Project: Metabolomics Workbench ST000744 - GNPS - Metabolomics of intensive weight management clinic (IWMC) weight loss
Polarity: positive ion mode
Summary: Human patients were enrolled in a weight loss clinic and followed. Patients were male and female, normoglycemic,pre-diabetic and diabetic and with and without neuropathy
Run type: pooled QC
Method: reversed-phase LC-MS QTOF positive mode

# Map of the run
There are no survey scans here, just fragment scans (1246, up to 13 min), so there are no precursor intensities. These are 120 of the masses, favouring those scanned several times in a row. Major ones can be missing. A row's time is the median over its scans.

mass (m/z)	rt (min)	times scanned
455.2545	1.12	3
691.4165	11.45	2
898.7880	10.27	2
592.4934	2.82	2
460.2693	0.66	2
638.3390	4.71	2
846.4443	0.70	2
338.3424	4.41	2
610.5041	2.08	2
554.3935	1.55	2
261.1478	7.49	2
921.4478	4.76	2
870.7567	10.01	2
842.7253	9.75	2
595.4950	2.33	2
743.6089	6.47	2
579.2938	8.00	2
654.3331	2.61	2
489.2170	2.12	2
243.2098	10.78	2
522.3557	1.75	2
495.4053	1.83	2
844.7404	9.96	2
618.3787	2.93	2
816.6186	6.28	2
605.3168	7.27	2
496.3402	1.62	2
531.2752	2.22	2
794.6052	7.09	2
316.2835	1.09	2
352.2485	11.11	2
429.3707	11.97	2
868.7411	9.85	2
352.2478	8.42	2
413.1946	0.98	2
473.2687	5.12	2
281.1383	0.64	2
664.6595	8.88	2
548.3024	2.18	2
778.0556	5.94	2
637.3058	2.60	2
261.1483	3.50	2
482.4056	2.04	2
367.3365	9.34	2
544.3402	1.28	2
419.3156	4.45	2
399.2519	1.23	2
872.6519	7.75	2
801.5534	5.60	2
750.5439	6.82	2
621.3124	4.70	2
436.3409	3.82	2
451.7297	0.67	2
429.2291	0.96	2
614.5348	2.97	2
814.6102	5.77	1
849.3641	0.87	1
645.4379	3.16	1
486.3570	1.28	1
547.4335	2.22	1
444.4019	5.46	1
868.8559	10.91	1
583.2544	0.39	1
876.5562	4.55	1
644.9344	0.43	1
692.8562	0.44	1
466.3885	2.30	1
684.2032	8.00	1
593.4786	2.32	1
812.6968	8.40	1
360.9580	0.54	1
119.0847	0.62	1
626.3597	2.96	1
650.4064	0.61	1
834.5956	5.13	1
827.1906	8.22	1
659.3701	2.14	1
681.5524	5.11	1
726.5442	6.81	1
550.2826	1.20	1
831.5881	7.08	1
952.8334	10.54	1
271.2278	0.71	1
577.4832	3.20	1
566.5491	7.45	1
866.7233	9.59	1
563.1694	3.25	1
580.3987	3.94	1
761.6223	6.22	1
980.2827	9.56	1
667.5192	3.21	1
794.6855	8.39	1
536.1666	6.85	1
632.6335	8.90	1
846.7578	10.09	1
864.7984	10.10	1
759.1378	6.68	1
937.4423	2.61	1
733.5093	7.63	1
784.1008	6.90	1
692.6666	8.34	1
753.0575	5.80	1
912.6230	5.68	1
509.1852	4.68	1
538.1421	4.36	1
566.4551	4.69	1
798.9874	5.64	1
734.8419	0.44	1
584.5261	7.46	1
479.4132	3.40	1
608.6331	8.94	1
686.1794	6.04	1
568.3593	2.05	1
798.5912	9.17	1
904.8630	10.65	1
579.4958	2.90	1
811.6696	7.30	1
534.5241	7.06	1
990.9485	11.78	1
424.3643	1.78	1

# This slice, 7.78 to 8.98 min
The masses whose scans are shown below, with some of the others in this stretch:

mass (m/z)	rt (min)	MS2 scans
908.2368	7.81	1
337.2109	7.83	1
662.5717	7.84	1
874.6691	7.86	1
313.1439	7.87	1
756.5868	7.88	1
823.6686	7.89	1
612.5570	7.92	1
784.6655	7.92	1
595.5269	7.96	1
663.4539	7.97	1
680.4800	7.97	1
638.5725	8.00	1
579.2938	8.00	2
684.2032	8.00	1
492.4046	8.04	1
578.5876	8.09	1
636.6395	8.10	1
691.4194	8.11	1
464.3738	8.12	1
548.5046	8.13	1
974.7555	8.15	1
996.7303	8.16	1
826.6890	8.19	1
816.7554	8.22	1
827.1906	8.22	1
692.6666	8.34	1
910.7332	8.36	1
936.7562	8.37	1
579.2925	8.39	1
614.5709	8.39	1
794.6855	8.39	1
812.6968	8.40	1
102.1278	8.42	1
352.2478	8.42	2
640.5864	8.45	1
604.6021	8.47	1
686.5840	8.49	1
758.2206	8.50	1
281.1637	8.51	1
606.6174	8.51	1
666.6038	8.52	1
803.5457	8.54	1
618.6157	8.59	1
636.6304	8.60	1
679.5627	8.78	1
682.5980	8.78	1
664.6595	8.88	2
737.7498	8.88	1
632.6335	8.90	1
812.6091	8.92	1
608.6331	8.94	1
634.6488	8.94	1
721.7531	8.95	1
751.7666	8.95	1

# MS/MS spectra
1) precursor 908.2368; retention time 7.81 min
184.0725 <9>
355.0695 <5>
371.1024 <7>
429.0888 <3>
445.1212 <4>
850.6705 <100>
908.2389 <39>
Likely siloxane background ion. This scan alone may not settle the call. Confidence 0.93.

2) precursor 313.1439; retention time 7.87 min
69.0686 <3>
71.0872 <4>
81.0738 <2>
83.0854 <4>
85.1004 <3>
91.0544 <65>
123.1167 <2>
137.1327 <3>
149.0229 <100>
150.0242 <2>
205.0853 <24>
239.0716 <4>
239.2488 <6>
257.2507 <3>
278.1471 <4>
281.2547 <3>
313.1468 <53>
[M+H]+ of C19H20O4; probably Benzyl butyl phthalate, CCCCOC(=O)c1ccccc1C(=O)OCc1ccccc1 or a near isomer. Confidence 0.80. Likely class: Benzene and substituted derivatives.
Peak formulas, by exact mass: 205.0853 C12H13O3+; 149.0229 C8H5O3+; 91.0544 C7H7+
Ranked candidates for C19H20O4 [M+H]+: Benzyl butyl phthalate, CCCCOC(=O)c1ccccc1C(=O)OCc1ccccc1: 0.44; none of these: 0.56

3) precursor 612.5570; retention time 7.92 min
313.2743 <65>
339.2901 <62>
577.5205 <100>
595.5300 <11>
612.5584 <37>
The fragments point to diacylglycerol: DG 16:0_18:1, C37H70O5, [M+NH4]+.
Peak formulas, by exact mass: 612.5584 C37H74NO5+ (precursor); 595.5300 C37H71O5+; 577.5205 C37H69O4+; 339.2901 C21H39O3+; 313.2743 C19H37O3+

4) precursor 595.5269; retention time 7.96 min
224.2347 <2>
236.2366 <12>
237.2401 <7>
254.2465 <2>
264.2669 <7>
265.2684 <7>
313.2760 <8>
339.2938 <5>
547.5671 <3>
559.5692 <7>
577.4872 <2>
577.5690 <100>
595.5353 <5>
Appears at about the same time as scan 3, and together they fit one molecule, C37H70O5, as [M+NH4]+ there and [M+H]+ here. The ion is then C37H71O5+.

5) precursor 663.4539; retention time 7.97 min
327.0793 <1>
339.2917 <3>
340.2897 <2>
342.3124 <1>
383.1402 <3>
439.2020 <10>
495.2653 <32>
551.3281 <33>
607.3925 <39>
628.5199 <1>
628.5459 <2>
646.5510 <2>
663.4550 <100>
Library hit: Tris(2,4-di-tert-butylphenyl)phosphate; C42H63O4P; [M+H]+; CC(C)(C)c1ccc(OP(=O)(Oc2ccc(C(C)(C)C)cc2C(C)(C)C)Oc2ccc(C(C)(C)C)cc2C(C)(C)C)c(C(C)(C)C)c1. Compound class: Organic acids and derivatives / Organic phosphoric acids and derivatives.
Peak formulas, by exact mass: 663.4550 C42H64O4P+ (precursor); 607.3925 C38H56O4P+; 551.3281 C34H48O4P+; 495.2653 C30H40O4P+; 439.2020 C26H32O4P+; 383.1402 C22H24O4P+

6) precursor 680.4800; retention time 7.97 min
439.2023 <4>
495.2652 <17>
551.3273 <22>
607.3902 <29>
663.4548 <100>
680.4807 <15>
Elutes with scan 5, and the two masses fit one molecule, C42H63O4P, as [M+H]+ there and [M+NH4]+ here. Likely Tris(2,4-di-tert-butylphenyl)phosphate, CC(C)(C)c1ccc(OP(=O)(Oc2ccc(C(C)(C)C)cc2C(C)(C)C)Oc2ccc(C(C)(C)C)cc2C(C)(C)C)c(C(C)(C)C)c1 (C42H63O4P, [M+NH4]+). Confidence 0.73. Likely class: Organic phosphoric acids and derivatives.
Peak formulas, by exact mass: 680.4807 C42H67NO4P+ (precursor); 663.4548 C42H64O4P+; 607.3902 C38H56O4P+; 551.3273 C34H48O4P+; 495.2652 C30H40O4P+; 439.2023 C26H32O4P+
Ranked candidates for C42H63O4P [M+NH4]+: Tris(2,4-di-tert-butylphenyl)phosphate, CC(C)(C)c1ccc(OP(=O)(Oc2ccc(C(C)(C)C)cc2C(C)(C)C)Oc2ccc(C(C)(C)C)cc2C(C)(C)C)c(C(C)(C)C)c1: 0.73; tris(3,5-ditert-butylphenyl) phosphate, CC(C)(C)c1cc(OP(=O)(Oc2cc(C(C)(C)C)cc(C(C)(C)C)c2)Oc2cc(C(C)(C)C)cc(C(C)(C)C)c2)cc(C(C)(C)C)c1: 0.04; none of these: 0.23

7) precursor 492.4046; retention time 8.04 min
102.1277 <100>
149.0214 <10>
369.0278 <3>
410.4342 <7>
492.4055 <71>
Ion formula probably C30H54NO4+. This scan alone may not settle the call. Confidence 0.71.
Peak formulas, by exact mass: 492.4055 C30H54NO4+ (precursor); 102.1277 C6H16N+

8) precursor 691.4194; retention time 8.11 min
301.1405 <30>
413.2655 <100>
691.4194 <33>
Ion formula probably C40H60NaO8+. Confidence 0.84.
Peak formulas, by exact mass: 691.4194 C40H60NaO8+ (precursor); 301.1405 C16H22NaO4+

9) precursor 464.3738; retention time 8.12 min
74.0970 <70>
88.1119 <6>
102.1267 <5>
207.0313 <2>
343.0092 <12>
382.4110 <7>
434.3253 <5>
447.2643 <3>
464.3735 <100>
Ion formula probably C28H50NO4+. Confidence 0.76. Likely class: Steroids and steroid derivatives.
Peak formulas, by exact mass: 464.3735 C28H50NO4+ (precursor); 434.3253 C26H44NO4+; 102.1267 C6H16N+; 88.1119 C5H14N+; 74.0970 C4H12N+

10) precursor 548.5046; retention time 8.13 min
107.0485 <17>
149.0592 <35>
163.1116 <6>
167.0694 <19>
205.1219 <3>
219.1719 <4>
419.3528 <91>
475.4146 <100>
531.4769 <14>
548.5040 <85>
[M+NH4]+ of C35H62O3; probably Irganox 1076, CCCCCCCCCCCCCCCCCCOC(=O)CCc1cc(C(C)(C)C)c(O)c(C(C)(C)C)c1 or a near isomer. Confidence 0.77.
Peak formulas, by exact mass: 548.5040 C35H66NO3+ (precursor); 531.4769 C35H63O3+; 475.4146 C31H55O3+; 419.3528 C27H47O3+; 167.0694 C9H11O3+; 163.1116 C11H15O+; 149.0592 C9H9O2+; 107.0485 C7H7O+

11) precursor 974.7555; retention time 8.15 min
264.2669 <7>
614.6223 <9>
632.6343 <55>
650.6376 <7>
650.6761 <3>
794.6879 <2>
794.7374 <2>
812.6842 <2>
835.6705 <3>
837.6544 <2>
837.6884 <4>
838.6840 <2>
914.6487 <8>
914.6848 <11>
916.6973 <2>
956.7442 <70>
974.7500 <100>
The ion is C54H104NO13+.

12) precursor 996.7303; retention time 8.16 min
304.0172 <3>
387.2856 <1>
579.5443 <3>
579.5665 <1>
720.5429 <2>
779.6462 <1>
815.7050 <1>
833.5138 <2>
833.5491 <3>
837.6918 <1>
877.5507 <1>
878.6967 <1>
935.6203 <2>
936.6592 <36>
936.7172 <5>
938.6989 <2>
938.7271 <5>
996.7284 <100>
Ion formula probably C54H103NNaO13+. This ion alone may not settle the call.

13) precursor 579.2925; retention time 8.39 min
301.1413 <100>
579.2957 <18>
Ion formula probably C32H44NaO8+. This scan alone may not settle the call. Confidence 0.79.

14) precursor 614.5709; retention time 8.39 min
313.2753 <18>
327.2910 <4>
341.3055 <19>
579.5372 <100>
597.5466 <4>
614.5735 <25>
The ion is C37H76NO5+.

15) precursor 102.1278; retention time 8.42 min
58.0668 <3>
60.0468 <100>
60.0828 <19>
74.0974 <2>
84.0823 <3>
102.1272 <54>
Ion formula probably C6H16N+. Much of the strong signal is not assigned to this ion.

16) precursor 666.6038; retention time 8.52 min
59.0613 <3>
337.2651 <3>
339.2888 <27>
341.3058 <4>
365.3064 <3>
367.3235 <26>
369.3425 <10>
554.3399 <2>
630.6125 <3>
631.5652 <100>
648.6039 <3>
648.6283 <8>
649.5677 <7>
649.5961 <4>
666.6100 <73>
Mass differences fit H2O + NH3 to 631.5652. Candidate ion formulas, none certain: C41H80NO5+, score 0.63. The first would be C41H76O5 as [M+NH4]+. Under C41H80NO5+: fragments: 631.5652 C41H75O4+, 341.3058 C21H41O3+, 339.2888 C21H39O3+.

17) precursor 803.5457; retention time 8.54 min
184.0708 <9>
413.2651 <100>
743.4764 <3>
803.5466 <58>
Ion formula probably C48H76NaO8+. Confidence 0.83. Likely class: Steroids and steroid derivatives.

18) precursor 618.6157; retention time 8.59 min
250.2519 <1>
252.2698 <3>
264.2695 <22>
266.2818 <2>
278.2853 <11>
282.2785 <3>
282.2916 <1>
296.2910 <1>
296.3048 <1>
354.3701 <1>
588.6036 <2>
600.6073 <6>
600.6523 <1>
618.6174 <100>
Ion formula probably C41H80NO2+. This scan alone may not settle the call.

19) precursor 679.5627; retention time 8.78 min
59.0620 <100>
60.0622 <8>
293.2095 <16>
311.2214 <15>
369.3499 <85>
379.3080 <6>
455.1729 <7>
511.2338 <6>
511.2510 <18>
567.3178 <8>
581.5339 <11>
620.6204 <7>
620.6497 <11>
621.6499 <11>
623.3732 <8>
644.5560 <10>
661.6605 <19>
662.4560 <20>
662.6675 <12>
Ion formula probably C45H75O4+. This scan alone may not settle the call.

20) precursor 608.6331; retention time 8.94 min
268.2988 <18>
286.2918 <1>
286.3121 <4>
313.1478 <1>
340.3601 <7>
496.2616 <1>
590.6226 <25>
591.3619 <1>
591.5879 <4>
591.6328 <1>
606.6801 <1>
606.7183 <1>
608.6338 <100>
Candidate ion formulas, none certain: C40H82NO2+, score 0.95. The first would be C40H81NO2 as [M+H]+. Under C40H82NO2+: assigned ions: 590.6226 C40H80NO+, 268.2988 C18H38N+.

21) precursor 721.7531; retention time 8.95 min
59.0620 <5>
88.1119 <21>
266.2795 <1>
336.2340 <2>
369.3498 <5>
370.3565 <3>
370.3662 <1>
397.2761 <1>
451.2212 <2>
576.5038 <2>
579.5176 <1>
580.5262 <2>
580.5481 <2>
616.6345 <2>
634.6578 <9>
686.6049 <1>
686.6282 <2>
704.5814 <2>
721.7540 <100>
Fragments with one fitting formula: 88.1119 C5H14N+. Candidate ion formulas, none certain: C47H97N2O2+, score 0.16.

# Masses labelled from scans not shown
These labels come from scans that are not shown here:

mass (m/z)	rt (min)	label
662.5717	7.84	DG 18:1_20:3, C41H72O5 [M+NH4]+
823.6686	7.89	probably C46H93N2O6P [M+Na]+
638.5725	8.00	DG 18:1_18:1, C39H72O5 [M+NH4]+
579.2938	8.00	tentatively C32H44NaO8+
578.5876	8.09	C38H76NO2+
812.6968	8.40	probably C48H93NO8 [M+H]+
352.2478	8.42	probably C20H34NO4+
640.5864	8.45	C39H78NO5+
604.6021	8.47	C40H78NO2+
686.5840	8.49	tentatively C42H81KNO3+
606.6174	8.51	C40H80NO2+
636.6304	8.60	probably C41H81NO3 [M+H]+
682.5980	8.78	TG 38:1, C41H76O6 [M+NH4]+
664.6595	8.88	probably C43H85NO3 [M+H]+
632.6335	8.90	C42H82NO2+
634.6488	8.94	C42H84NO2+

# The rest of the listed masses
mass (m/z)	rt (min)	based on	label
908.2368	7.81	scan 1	probably a siloxane background ion
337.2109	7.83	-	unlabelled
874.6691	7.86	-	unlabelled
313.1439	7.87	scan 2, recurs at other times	likely Benzyl butyl phthalate or an isomer, C19H20O4 [M+H]+, usually a lab contaminant (perhaps background, or a peak's tail)
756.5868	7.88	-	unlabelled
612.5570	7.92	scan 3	DG 16:0_18:1, C37H70O5 [M+NH4]+
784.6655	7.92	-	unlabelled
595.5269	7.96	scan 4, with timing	probably [M+H]+ of the molecule that gives 612.5570 (DG 16:0_18:1)
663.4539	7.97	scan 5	putatively Tris(2,4-di-tert-butylphenyl)phosphate, C42H63O4P [M+H]+, usually a lab contaminant
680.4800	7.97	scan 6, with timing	probably [M+NH4]+ of the molecule that gives 663.4539 (putatively Tris(2,4-di-tert-butylphenyl)phosphate), usually a lab contaminant
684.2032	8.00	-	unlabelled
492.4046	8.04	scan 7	tentatively C30H54NO4+
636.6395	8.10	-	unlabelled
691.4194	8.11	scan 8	tentatively C40H60NaO8+
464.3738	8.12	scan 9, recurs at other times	tentatively C28H50NO4+ (perhaps background, or a peak's tail)
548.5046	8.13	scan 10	likely Irganox 1076 or an isomer, C35H62O3 [M+NH4]+, usually a lab contaminant
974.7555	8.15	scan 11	probably C54H104NO13+
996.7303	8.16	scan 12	tentatively C54H103NNaO13+
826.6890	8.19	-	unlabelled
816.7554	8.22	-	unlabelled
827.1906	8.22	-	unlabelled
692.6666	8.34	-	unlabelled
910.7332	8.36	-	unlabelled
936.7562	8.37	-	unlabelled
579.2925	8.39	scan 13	tentatively C32H44NaO8+
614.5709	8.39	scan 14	probably C37H76NO5+
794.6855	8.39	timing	probably [M+H-H2O]+ of the molecule that gives 812.6968 (C48H93NO8)
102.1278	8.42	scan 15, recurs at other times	tentatively C6H16N+ (the spectrum may be mixed) (perhaps background, or a peak's tail)
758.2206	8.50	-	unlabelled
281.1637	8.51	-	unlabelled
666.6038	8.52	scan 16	unlabelled
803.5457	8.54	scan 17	tentatively C48H76NaO8+
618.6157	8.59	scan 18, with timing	probably [M+H-H2O]+ of the molecule that gives 636.6304 (C41H81NO3)
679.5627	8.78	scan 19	tentatively C45H75O4+
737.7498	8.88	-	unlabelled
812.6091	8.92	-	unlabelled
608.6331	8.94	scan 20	unlabelled
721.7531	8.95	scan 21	unlabelled
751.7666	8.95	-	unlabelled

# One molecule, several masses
- At 7.92 min, 2 masses probably come from one molecule, DG 16:0_18:1 (C37H70O5): 612.5570 [M+NH4]+ and 595.5269 [M+H]+.
- At 7.97 min, 2 masses probably come from one molecule, putatively Tris(2,4-di-tert-butylphenyl)phosphate (C42H63O4P), usually a lab contaminant: 663.4539 [M+H]+ and 680.4800 [M+NH4]+.
- At 8.40 min, 2 masses probably come from one molecule, C48H93NO8: 812.6968 [M+H]+ and 794.6855 [M+H-H2O]+.
- At 8.60 min, 2 masses probably come from one molecule, C41H81NO3: 636.6304 [M+H]+ and 618.6157 [M+H-H2O]+.